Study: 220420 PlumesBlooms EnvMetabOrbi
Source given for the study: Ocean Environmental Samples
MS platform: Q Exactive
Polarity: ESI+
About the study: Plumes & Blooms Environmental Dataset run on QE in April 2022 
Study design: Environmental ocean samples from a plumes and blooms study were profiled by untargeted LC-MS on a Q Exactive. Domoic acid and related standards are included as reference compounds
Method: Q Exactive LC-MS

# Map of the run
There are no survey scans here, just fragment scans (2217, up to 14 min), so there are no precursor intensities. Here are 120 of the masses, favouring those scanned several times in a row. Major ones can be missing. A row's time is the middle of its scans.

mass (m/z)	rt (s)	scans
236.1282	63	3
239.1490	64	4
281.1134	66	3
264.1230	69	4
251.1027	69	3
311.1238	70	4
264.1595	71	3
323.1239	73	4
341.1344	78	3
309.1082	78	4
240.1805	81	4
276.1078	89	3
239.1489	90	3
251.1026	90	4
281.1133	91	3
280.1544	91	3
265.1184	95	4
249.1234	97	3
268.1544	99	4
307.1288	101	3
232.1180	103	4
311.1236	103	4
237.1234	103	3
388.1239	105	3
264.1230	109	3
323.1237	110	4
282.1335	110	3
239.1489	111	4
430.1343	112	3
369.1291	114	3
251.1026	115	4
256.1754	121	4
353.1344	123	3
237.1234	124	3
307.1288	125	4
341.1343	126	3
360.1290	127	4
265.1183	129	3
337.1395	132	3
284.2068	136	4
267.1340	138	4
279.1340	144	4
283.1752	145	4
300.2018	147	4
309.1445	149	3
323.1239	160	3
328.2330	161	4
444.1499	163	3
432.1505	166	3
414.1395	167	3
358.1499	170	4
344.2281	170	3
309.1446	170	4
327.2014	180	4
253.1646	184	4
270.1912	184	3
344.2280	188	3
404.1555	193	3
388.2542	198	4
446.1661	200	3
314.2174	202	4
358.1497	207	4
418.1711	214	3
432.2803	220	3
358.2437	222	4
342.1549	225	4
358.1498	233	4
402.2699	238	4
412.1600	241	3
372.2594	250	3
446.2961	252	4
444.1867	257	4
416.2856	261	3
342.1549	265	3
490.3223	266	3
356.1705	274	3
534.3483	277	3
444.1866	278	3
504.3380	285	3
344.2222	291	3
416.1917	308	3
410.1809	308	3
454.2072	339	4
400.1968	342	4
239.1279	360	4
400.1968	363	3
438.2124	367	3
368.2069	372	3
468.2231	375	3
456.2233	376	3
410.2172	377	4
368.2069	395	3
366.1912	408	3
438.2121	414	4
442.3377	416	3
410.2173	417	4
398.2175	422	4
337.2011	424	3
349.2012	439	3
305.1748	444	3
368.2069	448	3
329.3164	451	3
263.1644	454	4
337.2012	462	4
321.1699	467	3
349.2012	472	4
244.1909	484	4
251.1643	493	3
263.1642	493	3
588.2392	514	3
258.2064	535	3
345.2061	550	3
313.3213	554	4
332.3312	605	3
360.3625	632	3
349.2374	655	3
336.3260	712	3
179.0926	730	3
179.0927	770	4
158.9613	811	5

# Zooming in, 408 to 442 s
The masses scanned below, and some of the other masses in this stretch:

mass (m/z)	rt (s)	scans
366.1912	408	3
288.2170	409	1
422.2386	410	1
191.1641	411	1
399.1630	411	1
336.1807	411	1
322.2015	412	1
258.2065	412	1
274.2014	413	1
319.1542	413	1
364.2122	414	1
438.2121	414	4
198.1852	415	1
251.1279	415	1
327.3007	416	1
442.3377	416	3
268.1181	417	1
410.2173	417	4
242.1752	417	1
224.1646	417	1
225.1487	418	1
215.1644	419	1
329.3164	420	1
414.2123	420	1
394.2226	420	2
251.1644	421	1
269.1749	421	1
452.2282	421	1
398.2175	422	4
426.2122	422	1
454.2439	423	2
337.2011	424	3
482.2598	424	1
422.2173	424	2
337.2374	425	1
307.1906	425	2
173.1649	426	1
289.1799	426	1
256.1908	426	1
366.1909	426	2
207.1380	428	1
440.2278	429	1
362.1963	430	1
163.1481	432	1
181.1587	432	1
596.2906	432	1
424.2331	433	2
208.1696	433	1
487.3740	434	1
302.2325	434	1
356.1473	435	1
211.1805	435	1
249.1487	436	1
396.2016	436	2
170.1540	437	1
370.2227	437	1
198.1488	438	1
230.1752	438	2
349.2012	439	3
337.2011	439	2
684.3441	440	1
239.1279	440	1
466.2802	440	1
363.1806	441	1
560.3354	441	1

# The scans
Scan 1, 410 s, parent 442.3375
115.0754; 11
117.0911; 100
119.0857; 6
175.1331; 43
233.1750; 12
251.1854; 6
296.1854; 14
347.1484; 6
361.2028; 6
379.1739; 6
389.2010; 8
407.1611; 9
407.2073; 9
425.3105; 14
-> Likely PPG (7), CC(O)COC(C)COC(C)COC(C)COC(C)COC(C)COC(C)CO or a close isomer (C21H44O8, [M+NH4]+). Class: Organooxygen compounds. This scan alone may not settle the call.
Peak assignments: 425.3105 = C21H45O8+ loss of NH3; 251.1854 = C12H27O5+ loss of C9H21NO3; 233.1750 = C12H25O4+; 175.1331 = C9H19O3+; 119.0857 = C9H11+; 117.0911 = C6H13O2+; 115.0754 = C6H11O2+

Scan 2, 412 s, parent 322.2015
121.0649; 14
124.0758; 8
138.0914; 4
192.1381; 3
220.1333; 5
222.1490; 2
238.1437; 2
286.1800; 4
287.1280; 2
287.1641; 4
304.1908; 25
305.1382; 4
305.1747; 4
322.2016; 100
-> The ion is C18H28NO4+.
Peak assignments: 322.2016 = C18H28NO4+ precursor; 305.1747 = C18H25O4+ loss of NH3; 304.1908 = C18H26NO3+ loss of H2O; 287.1641 = C18H23O3+ loss of H2O + NH3; 286.1800 = C18H24NO2+ loss of 2 H2O; 238.1437 = C13H20NO3+ loss of C5H8O; 222.1490 = C13H20NO2+ loss of C5H8O2; 220.1333 = C13H18NO2+ loss of C5H10O2; 192.1381 = C12H18NO+ loss of C6H10O3; 138.0914 = C8H12NO+ loss of C10H16O3; 124.0758 = C7H10NO+ loss of C11H18O3; 121.0649 = C8H9O+

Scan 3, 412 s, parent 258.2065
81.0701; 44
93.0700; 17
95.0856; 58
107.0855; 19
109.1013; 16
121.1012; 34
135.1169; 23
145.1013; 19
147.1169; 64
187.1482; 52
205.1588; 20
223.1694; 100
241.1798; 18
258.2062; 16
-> Ion C14H28NO3+, likely [M+NH4]+ of C14H24O3; structure open.
Peak assignments: 258.2062 = C14H28NO3+ precursor; 241.1798 = C14H25O3+ loss of NH3; 223.1694 = C14H23O2+ loss of H2O + NH3; 205.1588 = C14H21O+ loss of 2 H2O + NH3; 187.1482 = C14H19+; 147.1169 = C11H15+; 145.1013 = C11H13+; 135.1169 = C10H15+; 121.1012 = C9H13+; 109.1013 = C8H13+ loss of C6H15NO3; 107.0855 = C8H11+; 95.0856 = C7H11+ loss of C7H17NO3; 93.0700 = C7H9+; 81.0701 = C6H9+ loss of C8H19NO3

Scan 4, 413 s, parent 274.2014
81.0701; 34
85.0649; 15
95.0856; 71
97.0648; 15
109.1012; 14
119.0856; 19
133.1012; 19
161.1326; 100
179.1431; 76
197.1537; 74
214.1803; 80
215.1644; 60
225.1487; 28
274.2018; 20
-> The ion is C14H28NO4+.
Peak assignments: 274.2018 = C14H28NO4+ precursor; 225.1487 = C13H21O3+; 215.1644 = C12H23O3+ loss of C2H5NO; 214.1803 = C12H24NO2+ loss of C2H4O2; 197.1537 = C12H21O2+ loss of C2H7NO2; 179.1431 = C12H19O+; 161.1326 = C12H17+; 133.1012 = C10H13+; 119.0856 = C9H11+; 109.1012 = C8H13+ loss of C6H15NO4; 97.0648 = C6H9O+ loss of C8H19NO3; 95.0856 = C7H11+ loss of C7H17NO4; 85.0649 = C5H9O+ loss of C9H19NO3; 81.0701 = C6H9+ loss of C8H19NO4

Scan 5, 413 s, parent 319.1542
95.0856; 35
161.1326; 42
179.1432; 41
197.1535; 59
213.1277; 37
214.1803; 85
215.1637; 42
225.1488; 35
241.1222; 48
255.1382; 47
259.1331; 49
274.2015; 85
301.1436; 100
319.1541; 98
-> The ion is C18H23O5+. May be an in-source fragment.
Peak assignments: 319.1541 = C18H23O5+ precursor; 301.1436 = C18H21O4+ loss of H2O; 259.1331 = C16H19O3+ loss of C2H4O2; 255.1382 = C17H19O2+ loss of CH2O2 + H2O; 241.1222 = C16H17O2+ loss of C2H6O3; 213.1277 = C15H17O+ loss of C3H6O4; 179.1432 = C12H19O+ loss of C6H4O4; 161.1326 = C12H17+ loss of C6H6O5; 95.0856 = C7H11+

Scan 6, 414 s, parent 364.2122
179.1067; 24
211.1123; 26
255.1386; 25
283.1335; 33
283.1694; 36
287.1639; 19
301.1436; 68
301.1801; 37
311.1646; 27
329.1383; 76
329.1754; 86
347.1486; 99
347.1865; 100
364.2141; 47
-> Ion C20H30NO5+, likely [M+NH4]+ of C20H26O5; structure open.
Peak assignments: 364.2141 = C20H30NO5+ precursor; 347.1865 = C20H27O5+ loss of NH3; 329.1754 = C20H25O4+ loss of H2O + NH3; 311.1646 = C20H23O3+ loss of 2 H2O + NH3; 301.1801 = C19H25O3+ loss of CH5NO2; 301.1436 = C18H21O4+; 287.1639 = C18H23O3+ loss of C2H7NO2; 283.1694 = C19H23O2+; 283.1335 = C18H19O3+; 255.1386 = C17H19O2+; 179.1067 = C11H15O2+ loss of C9H15NO3

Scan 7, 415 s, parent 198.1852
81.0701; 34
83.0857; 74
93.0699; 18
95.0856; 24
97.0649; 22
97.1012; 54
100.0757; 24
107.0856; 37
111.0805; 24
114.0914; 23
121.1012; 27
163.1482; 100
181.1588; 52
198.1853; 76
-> Level 3: related to the [M+H-H2O]+ ion of 3-hydroxylauric acid, CCCCCCCCCC(O)CC(=O)O, with +HN -O (-0.9840 Da). Ion formula C12H24NO+. Likely change: O replaced by NH (such as acid to amide).
Peak assignments: 198.1853 = C12H24NO+ precursor; 181.1588 = C12H21O+ loss of NH3; 163.1482 = C12H19+ loss of H2O + NH3; 121.1012 = C9H13+; 114.0914 = C6H12NO+ loss of C6H12; 111.0805 = C7H11O+ loss of C5H13N; 107.0856 = C8H11+; 100.0757 = C5H10NO+ loss of C7H14; 97.1012 = C7H13+ loss of C5H11NO; 97.0649 = C6H9O+ loss of C6H15N; 95.0856 = C7H11+ loss of C5H13NO; 93.0699 = C7H9+; 83.0857 = C6H11+ loss of C6H13NO; 81.0701 = C6H9+ loss of C6H15NO

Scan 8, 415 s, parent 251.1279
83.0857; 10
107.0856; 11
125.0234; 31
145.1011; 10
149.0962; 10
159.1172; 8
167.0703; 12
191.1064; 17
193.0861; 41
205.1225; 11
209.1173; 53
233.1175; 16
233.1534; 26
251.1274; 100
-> The ion is C14H19O4+.
Peak assignments: 251.1274 = C14H19O4+ precursor; 233.1175 = C14H17O3+ loss of H2O; 209.1173 = C12H17O3+ loss of C2H2O; 205.1225 = C13H17O2+ loss of CH2O2; 193.0861 = C11H13O3+ loss of C3H6O; 191.1064 = C12H15O2+ loss of C2H4O2; 167.0703 = C9H11O3+ loss of C5H8O; 159.1172 = C12H15+ loss of C2H4O4; 149.0962 = C10H13O+ loss of C4H6O3; 145.1011 = C11H13+ loss of C3H6O4; 125.0234 = C6H5O3+ loss of C8H14O; 107.0856 = C8H11+ loss of C6H8O4; 83.0857 = C6H11+ loss of C8H8O4

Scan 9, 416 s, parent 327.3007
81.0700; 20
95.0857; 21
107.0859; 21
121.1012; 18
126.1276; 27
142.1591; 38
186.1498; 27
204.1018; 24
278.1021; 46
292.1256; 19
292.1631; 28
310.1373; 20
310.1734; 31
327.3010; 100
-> Ion C19H39N2O2+, likely [M+H]+ of C19H38N2O2; structure open. This scan alone may not settle the call.
Peak assignments: 327.3010 = C19H39N2O2+ precursor; 186.1498 = C10H20NO2+ loss of C9H19N; 142.1591 = C9H20N+ loss of C10H19NO2; 126.1276 = C8H16N+; 121.1012 = C9H13+; 107.0859 = C8H11+; 95.0857 = C7H11+; 81.0700 = C6H9+

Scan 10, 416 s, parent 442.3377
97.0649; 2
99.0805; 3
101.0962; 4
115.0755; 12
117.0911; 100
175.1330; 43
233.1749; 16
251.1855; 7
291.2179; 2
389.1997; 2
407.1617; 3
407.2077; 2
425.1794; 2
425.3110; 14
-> Likely PPG (7), CC(O)COC(C)COC(C)COC(C)COC(C)COC(C)COC(C)CO (C21H44O8, [M+NH4]+). Class: Organooxygen compounds.
Peak assignments: 425.3110 = C21H45O8+ loss of NH3; 251.1855 = C12H27O5+ loss of C9H21NO3; 233.1749 = C12H25O4+; 175.1330 = C9H19O3+; 117.0911 = C6H13O2+; 115.0755 = C6H11O2+
Candidates for C21H44O8 [M+NH4]+, with the chance of each: PPG (7), CC(O)COC(C)COC(C)COC(C)COC(C)COC(C)COC(C)CO 75%; CC(O)COCC(C)OCC(C)OCC(C)OCC(C)OCC(C)OCC(C)O 4%; none of these 21%

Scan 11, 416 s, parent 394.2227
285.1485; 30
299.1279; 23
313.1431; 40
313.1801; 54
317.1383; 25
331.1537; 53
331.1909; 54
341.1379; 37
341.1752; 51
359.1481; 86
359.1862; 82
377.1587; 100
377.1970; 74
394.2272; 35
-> Ion C21H32NO6+, likely [M+NH4]+ of C21H28O6; structure open.
Peak assignments: 394.2272 = C21H32NO6+ precursor; 377.1970 = C21H29O6+ loss of NH3; 359.1862 = C21H27O5+ loss of H2O + NH3; 341.1752 = C21H25O4+ loss of 2 H2O + NH3; 331.1909 = C20H27O4+ loss of CH5NO2; 331.1537 = C19H23O5+; 317.1383 = C18H21O5+; 313.1801 = C20H25O3+; 313.1431 = C19H21O4+; 299.1279 = C18H19O4+; 285.1485 = C18H21O3+

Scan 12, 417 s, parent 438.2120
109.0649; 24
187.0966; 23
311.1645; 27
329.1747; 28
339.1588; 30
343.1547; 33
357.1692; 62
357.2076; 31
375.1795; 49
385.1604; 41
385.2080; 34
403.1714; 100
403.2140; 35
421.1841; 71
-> Ion C22H32NO8+, likely [M+NH4]+ of C22H28O8; structure open.
Peak assignments: 375.1795 = C21H27O6+ loss of CH5NO2; 357.1692 = C21H25O5+; 343.1547 = C20H23O5+; 339.1588 = C21H23O4+; 329.1747 = C20H25O4+ loss of C2H7NO4; 311.1645 = C20H23O3+; 187.0966 = C9H15O4+; 109.0649 = C7H9O+

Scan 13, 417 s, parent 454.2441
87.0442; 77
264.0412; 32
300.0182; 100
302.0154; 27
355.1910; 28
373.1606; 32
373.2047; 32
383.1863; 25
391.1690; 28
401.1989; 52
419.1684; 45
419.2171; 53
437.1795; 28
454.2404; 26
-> Best ion formula, uncertain: C23H36NO8+.

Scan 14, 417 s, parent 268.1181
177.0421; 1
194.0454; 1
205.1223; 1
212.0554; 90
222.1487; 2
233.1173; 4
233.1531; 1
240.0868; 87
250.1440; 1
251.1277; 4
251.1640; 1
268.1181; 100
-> Ion C13H18NO5+, likely [M+H]+ of C13H17NO5; structure open.
Peak assignments: 268.1181 = C13H18NO5+ precursor; 240.0868 = C11H14NO5+ loss of C2H4; 212.0554 = C9H10NO5+ loss of C4H8
Candidates for C13H17NO5 [M+H]+, with the chance of each: diethyl 2,6-dimethyl-1-oxidopyridin-1-ium-3,5-dicarboxylate, CCOC(=O)c1cc(C(=O)OCC)c(C)[n+]([O-])c1C 22%; none of these 78%

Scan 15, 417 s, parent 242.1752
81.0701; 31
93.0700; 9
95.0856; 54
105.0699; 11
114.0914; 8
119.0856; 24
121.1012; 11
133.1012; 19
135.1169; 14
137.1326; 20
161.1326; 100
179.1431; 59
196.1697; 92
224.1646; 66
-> Ion C13H24NO3+, likely [M+H]+ of C13H23NO3; structure open.
Peak assignments: 224.1646 = C13H22NO2+ loss of H2O; 196.1697 = C12H22NO+ loss of CH2O2; 179.1431 = C12H19O+ loss of CH5NO2; 161.1326 = C12H17+; 137.1326 = C10H17+ loss of C3H7NO3; 135.1169 = C10H15+ loss of C3H9NO3; 133.1012 = C10H13+; 121.1012 = C9H13+ loss of C4H11NO3; 119.0856 = C9H11+; 114.0914 = C6H12NO+ loss of C7H12O2; 105.0699 = C8H9+; 95.0856 = C7H11+ loss of C6H13NO3; 93.0700 = C7H9+ loss of C6H15NO3; 81.0701 = C6H9+ loss of C7H15NO3

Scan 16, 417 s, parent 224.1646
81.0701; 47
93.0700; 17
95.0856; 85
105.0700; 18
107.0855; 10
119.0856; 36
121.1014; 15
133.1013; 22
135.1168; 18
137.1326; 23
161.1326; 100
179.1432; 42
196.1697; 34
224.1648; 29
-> Appears at about the same time as scan 15, and the two masses fit one molecule, C13H23NO3, as [M+H]+ there and [M+H-H2O]+ here. That would make the ion C13H22NO2+.
Peak assignments: 224.1648 = C13H22NO2+ precursor; 196.1697 = C12H22NO+ loss of CO; 179.1432 = C12H19O+ loss of CH3NO; 161.1326 = C12H17+ loss of CH5NO2; 137.1326 = C10H17+ loss of C3H5NO2; 135.1168 = C10H15+ loss of C3H7NO2; 133.1013 = C10H13+ loss of C3H9NO2; 121.1014 = C9H13+ loss of C4H9NO2; 119.0856 = C9H11+ loss of C4H11NO2; 107.0855 = C8H11+ loss of C5H11NO2; 105.0700 = C8H9+ loss of C5H13NO2; 95.0856 = C7H11+ loss of C6H11NO2; 93.0700 = C7H9+ loss of C6H13NO2; 81.0701 = C6H9+ loss of C7H13NO2

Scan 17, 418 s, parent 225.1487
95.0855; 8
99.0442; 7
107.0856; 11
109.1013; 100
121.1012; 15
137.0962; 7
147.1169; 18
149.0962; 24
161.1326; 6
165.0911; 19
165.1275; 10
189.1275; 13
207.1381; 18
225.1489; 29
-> Ion C13H21O3+, likely [M+H]+ of C13H20O3; structure open.
Peak assignments: 225.1489 = C13H21O3+ precursor; 207.1381 = C13H19O2+ loss of H2O; 189.1275 = C13H17O+ loss of 2 H2O; 165.1275 = C11H17O+ loss of C2H4O2; 165.0911 = C10H13O2+ loss of C3H8O; 161.1326 = C12H17+ loss of CH2O2 + H2O; 149.0962 = C10H13O+ loss of C3H8O2; 147.1169 = C11H15+ loss of C2H6O3; 137.0962 = C9H13O+ loss of C4H8O2; 121.1012 = C9H13+ loss of C4H8O3; 109.1013 = C8H13+ loss of C5H8O3; 107.0856 = C8H11+ loss of C5H10O3; 99.0442 = C5H7O2+ loss of C8H14O; 95.0855 = C7H11+ loss of C6H10O3

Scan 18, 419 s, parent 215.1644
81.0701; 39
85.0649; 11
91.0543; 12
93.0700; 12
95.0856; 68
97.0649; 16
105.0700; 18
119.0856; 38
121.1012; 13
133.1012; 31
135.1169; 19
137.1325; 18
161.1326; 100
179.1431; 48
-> Ion C12H23O3+, likely [M+H]+ of C12H22O3; structure open.
Peak assignments: 179.1431 = C12H19O+ loss of 2 H2O; 161.1326 = C12H17+ loss of 3 H2O; 137.1325 = C10H17+ loss of C2H6O3; 135.1169 = C10H15+; 133.1012 = C10H13+; 121.1012 = C9H13+; 119.0856 = C9H11+; 105.0700 = C8H9+; 97.0649 = C6H9O+ loss of C6H14O2; 95.0856 = C7H11+ loss of C5H12O3; 93.0700 = C7H9+; 91.0543 = C7H7+; 85.0649 = C5H9O+ loss of C7H14O2; 81.0701 = C6H9+ loss of C6H14O3

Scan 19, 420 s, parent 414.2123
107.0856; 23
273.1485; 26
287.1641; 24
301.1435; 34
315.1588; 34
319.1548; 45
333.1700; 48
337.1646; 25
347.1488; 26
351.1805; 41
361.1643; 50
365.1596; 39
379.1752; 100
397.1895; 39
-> Ion C20H32NO8+, likely [M+NH4]+ of C20H28O8; structure open.
Peak assignments: 379.1752 = C20H27O7+ loss of H2O + NH3; 365.1596 = C19H25O7+; 361.1643 = C20H25O6+ loss of 2 H2O + NH3; 351.1805 = C19H27O6+ loss of CH5NO2; 347.1488 = C19H23O6+; 337.1646 = C18H25O6+ loss of C2H7NO2; 333.1700 = C19H25O5+; 319.1548 = C18H23O5+; 315.1588 = C19H23O4+; 301.1435 = C18H21O4+; 287.1641 = C18H23O3+; 273.1485 = C17H21O3+; 107.0856 = C8H11+

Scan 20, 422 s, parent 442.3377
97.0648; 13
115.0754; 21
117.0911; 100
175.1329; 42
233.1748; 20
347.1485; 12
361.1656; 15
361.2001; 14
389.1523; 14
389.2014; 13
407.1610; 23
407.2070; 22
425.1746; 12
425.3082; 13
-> Likely PPG (7), CC(O)COC(C)COC(C)COC(C)COC(C)COC(C)COC(C)CO or a close isomer (C21H44O8, [M+NH4]+). Class: Organooxygen compounds. This scan alone may not settle the call.
Peak assignments: 233.1748 = C12H25O4+; 175.1329 = C9H19O3+; 117.0911 = C6H13O2+; 115.0754 = C6H11O2+; 97.0648 = C6H9O+
Candidates for C21H44O8 [M+NH4]+, with the chance of each: PPG (7), CC(O)COC(C)COC(C)COC(C)COC(C)COC(C)COC(C)CO 15%; none of these 85%

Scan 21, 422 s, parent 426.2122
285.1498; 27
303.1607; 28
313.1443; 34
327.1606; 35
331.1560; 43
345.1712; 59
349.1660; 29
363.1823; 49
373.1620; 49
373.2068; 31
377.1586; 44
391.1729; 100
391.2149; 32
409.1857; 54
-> Ion C21H32NO8+, likely [M+NH4]+ of C21H28O8; structure open.

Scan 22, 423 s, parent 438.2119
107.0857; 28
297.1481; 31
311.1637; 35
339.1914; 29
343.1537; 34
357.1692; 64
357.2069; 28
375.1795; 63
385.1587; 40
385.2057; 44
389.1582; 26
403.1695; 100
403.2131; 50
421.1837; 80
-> Ion C22H32NO8+, likely [M+NH4]+ of C22H28O8; structure open.
Peak assignments: 375.1795 = C21H27O6+ loss of CH5NO2; 357.1692 = C21H25O5+; 343.1537 = C20H23O5+; 311.1637 = C20H23O3+; 297.1481 = C19H21O3+; 107.0857 = C8H11+

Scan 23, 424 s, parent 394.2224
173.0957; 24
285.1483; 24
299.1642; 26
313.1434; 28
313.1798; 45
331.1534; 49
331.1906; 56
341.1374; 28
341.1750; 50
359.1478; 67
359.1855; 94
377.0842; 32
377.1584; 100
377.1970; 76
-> Ion C21H32NO6+, likely [M+NH4]+ of C21H28O6; structure open.
Peak assignments: 377.1970 = C21H29O6+ loss of NH3; 359.1855 = C21H27O5+ loss of H2O + NH3; 341.1750 = C21H25O4+ loss of 2 H2O + NH3; 331.1906 = C20H27O4+ loss of CH5NO2; 331.1534 = C19H23O5+; 313.1798 = C20H25O3+; 313.1434 = C19H21O4+; 299.1642 = C19H23O3+; 285.1483 = C18H21O3+; 173.0957 = C12H13O+

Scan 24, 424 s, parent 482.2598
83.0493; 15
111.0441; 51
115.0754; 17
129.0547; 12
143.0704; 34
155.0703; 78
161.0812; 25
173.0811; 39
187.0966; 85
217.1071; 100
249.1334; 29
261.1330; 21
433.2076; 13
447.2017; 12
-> Ion C21H40NO11+, likely [M+NH4]+ of C21H36O11; structure open.
Peak assignments: 433.2076 = C20H33O10+; 261.1330 = C12H21O6+; 249.1334 = C11H21O6+; 217.1071 = C10H17O5+; 187.0966 = C9H15O4+; 173.0811 = C8H13O4+; 161.0812 = C7H13O4+; 155.0703 = C8H11O3+; 143.0704 = C7H11O3+; 129.0547 = C6H9O3+; 115.0754 = C6H11O2+; 111.0441 = C6H7O2+; 83.0493 = C5H7O+

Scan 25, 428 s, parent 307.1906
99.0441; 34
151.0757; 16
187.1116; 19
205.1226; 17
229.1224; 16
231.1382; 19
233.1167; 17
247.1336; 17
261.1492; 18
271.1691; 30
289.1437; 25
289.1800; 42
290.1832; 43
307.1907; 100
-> The ion is C18H27O4+.
Peak assignments: 307.1907 = C18H27O4+ precursor; 289.1800 = C18H25O3+ loss of H2O; 271.1691 = C18H23O2+ loss of 2 H2O; 261.1492 = C16H21O3+ loss of C2H6O; 247.1336 = C15H19O3+ loss of C3H8O; 233.1167 = C14H17O3+ loss of C4H10O; 231.1382 = C15H19O2+ loss of C3H8O2; 229.1224 = C15H17O2+; 205.1226 = C13H17O2+ loss of C5H10O2; 187.1116 = C13H15O+ loss of C5H12O3; 151.0757 = C9H11O2+ loss of C9H16O2; 99.0441 = C5H7O2+

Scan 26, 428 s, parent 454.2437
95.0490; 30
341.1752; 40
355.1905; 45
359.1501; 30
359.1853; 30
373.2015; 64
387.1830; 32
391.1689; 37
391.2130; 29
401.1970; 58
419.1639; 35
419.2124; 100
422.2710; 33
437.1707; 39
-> Ion C23H36NO8+, likely [M+NH4]+ of C23H32O8; structure open.
Peak assignments: 401.1970 = C23H29O6+ loss of 2 H2O + NH3; 391.2130 = C22H31O6+ loss of CH5NO2; 373.2015 = C22H29O5+; 359.1853 = C21H27O5+; 359.1501 = C20H23O6+; 355.1905 = C22H27O4+; 341.1752 = C21H25O4+; 95.0490 = C6H7O+

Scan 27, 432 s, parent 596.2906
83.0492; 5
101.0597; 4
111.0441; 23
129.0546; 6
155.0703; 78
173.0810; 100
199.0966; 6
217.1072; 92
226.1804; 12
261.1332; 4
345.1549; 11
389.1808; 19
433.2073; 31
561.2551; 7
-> Ion C26H46NO14+, likely [M+NH4]+ of C26H42O14; structure open. Class: Carboxylic acids and derivatives.
Peak assignments: 561.2551 = C26H41O13+ loss of H2O + NH3; 433.2073 = C20H33O10+ loss of C6H13NO4; 389.1808 = C18H29O9+; 345.1549 = C16H25O8+; 226.1804 = C13H24NO2+; 217.1072 = C10H17O5+; 199.0966 = C10H15O4+; 173.0810 = C8H13O4+; 155.0703 = C8H11O3+; 129.0546 = C6H9O3+; 111.0441 = C6H7O2+; 83.0492 = C5H7O+
Candidates for C26H42O14 [M+NH4]+, with the chance of each: O=C(O)CCCCC(=O)OCCOCCOC(=O)CCCCC(=O)OCCOCCOC(=O)CCCCC(=O)O (in silico) 19%; none of these 81%

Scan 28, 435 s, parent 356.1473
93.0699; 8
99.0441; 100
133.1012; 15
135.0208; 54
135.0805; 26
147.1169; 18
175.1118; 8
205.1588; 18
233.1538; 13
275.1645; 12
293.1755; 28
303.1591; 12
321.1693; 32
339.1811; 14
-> Low-mass fragments fit 147.1169 C11H15+, 135.0805 C9H11O+, 133.1012 C10H13+, 99.0441 C5H7O2+, 93.0699 C7H9+.

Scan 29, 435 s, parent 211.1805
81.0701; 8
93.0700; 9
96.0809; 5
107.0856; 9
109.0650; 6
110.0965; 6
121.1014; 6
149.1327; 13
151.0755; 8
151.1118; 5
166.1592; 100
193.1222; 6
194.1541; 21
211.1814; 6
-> The ion is C12H23N2O+.
Peak assignments: 211.1814 = C12H23N2O+ precursor; 194.1541 = C12H20NO+ loss of NH3; 166.1592 = C11H20N+ loss of CH3NO; 151.1118 = C10H15O+ loss of C2H8N2; 149.1327 = C11H17+ loss of CH6N2O; 121.1014 = C9H13+ loss of C3H10N2O; 110.0965 = C7H12N+ loss of C5H11NO; 109.0650 = C7H9O+ loss of C5H14N2; 107.0856 = C8H11+ loss of C4H12N2O; 96.0809 = C6H10N+ loss of C6H13NO; 93.0700 = C7H9+ loss of C5H14N2O; 81.0701 = C6H9+ loss of C6H14N2O

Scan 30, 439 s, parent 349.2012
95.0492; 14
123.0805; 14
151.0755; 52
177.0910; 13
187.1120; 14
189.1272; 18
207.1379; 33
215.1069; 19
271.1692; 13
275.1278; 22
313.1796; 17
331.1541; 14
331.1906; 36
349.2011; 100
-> The ion is C20H29O5+.
Peak assignments: 349.2011 = C20H29O5+ precursor; 331.1906 = C20H27O4+ loss of H2O; 313.1796 = C20H25O3+ loss of 2 H2O; 275.1278 = C16H19O4+ loss of C4H10O; 271.1692 = C18H23O2+ loss of C2H6O3; 215.1069 = C14H15O2+ loss of C6H14O3; 207.1379 = C13H19O2+ loss of C7H10O3; 189.1272 = C13H17O+ loss of C7H12O4; 187.1120 = C13H15O+ loss of C7H14O4; 177.0910 = C11H13O2+ loss of C9H16O3; 151.0755 = C9H11O2+ loss of C11H18O3; 123.0805 = C8H11O+; 95.0492 = C6H7O+

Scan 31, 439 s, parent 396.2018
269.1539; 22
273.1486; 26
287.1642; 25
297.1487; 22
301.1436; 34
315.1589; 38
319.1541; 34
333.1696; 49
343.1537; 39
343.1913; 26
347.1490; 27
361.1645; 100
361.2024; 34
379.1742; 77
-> Ion C20H30NO7+, likely [M+NH4]+ of C20H26O7; structure open.
Peak assignments: 361.1645 = C20H25O6+ loss of H2O + NH3; 347.1490 = C19H23O6+; 343.1537 = C20H23O5+ loss of 2 H2O + NH3; 333.1696 = C19H25O5+ loss of CH5NO2; 319.1541 = C18H23O5+ loss of C2H7NO2; 315.1589 = C19H23O4+; 301.1436 = C18H21O4+; 297.1487 = C19H21O3+; 287.1642 = C18H23O3+ loss of C2H7NO4; 273.1486 = C17H21O3+ loss of C3H9NO4; 269.1539 = C18H21O2+

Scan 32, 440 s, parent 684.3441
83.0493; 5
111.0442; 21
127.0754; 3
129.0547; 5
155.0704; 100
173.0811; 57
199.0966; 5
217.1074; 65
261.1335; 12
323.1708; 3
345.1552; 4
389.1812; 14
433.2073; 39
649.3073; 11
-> Ion C30H54NO16+, likely [M+NH4]+ of C30H50O16; structure open. Class: Carboxylic acids and derivatives.
Peak assignments: 649.3073 = C30H49O15+ loss of H2O + NH3; 433.2073 = C20H33O10+; 389.1812 = C18H29O9+; 261.1335 = C12H21O6+; 217.1074 = C10H17O5+; 199.0966 = C10H15O4+; 173.0811 = C8H13O4+; 155.0704 = C8H11O3+; 129.0547 = C6H9O3+; 111.0442 = C6H7O2+; 83.0493 = C5H7O+

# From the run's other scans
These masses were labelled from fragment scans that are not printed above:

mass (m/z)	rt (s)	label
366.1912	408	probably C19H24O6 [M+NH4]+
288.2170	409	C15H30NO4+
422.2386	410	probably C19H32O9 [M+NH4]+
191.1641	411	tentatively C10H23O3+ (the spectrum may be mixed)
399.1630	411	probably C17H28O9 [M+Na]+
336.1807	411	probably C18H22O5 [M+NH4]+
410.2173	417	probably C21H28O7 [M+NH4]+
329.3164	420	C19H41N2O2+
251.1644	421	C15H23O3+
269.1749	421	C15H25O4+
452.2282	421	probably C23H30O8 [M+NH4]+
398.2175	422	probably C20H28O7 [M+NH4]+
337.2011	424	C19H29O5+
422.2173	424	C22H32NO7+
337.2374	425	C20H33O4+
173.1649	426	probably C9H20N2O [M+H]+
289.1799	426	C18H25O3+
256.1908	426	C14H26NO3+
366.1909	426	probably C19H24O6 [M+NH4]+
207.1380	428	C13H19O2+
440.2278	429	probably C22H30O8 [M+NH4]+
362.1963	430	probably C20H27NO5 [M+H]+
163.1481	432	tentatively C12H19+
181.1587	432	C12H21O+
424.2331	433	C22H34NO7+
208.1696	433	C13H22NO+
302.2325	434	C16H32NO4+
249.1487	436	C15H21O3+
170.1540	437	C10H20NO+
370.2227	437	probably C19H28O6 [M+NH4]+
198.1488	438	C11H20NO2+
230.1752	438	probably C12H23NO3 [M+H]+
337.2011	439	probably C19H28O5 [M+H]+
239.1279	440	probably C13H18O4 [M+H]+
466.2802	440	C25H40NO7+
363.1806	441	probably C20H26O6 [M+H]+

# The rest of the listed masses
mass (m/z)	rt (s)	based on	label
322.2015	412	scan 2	C18H28NO4+
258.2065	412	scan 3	probably C14H24O3 [M+NH4]+
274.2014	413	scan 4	C14H28NO4+
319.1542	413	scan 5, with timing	probably [M+H]+ of the molecule that gives 336.1807 (C18H22O5)
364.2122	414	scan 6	probably C20H26O5 [M+NH4]+
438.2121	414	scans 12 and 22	probably C22H28O8 [M+NH4]+
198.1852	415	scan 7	C12H24NO+
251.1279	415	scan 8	C14H19O4+
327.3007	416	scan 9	probably C19H38N2O2 [M+H]+
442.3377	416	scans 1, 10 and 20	likely PPG (7) or an isomer, C21H44O8 [M+NH4]+, usually a lab contaminant
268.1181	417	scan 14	probably C13H17NO5 [M+H]+
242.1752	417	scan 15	probably C13H23NO3 [M+H]+
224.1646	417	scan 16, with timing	probably [M+H-H2O]+ of the molecule that gives 242.1752 (C13H23NO3)
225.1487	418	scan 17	probably C13H20O3 [M+H]+
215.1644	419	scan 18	probably C12H22O3 [M+H]+
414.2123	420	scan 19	probably C20H28O8 [M+NH4]+
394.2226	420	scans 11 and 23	probably C21H28O6 [M+NH4]+
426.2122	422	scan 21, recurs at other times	probably C21H28O8 [M+NH4]+ (perhaps background, or a peak's tail)
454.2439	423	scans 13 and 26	probably C23H32O8 [M+NH4]+
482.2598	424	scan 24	probably C21H36O11 [M+NH4]+
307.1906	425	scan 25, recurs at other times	C18H27O4+ (perhaps background, or a peak's tail)
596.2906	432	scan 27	probably C26H42O14 [M+NH4]+
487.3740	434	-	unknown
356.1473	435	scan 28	unknown
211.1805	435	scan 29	C12H23N2O+
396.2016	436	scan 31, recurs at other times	probably C20H26O7 [M+NH4]+ (perhaps background, or a peak's tail)
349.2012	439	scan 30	C20H29O5+
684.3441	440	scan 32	probably C30H50O16 [M+NH4]+
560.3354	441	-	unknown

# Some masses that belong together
- At 411 s, 2 masses probably come from one molecule, C18H22O5: 336.1807 [M+NH4]+ and 319.1542 [M+H]+.
- At 417 s, 2 masses probably come from one molecule, C13H23NO3: 242.1752 [M+H]+ and 224.1646 [M+H-H2O]+.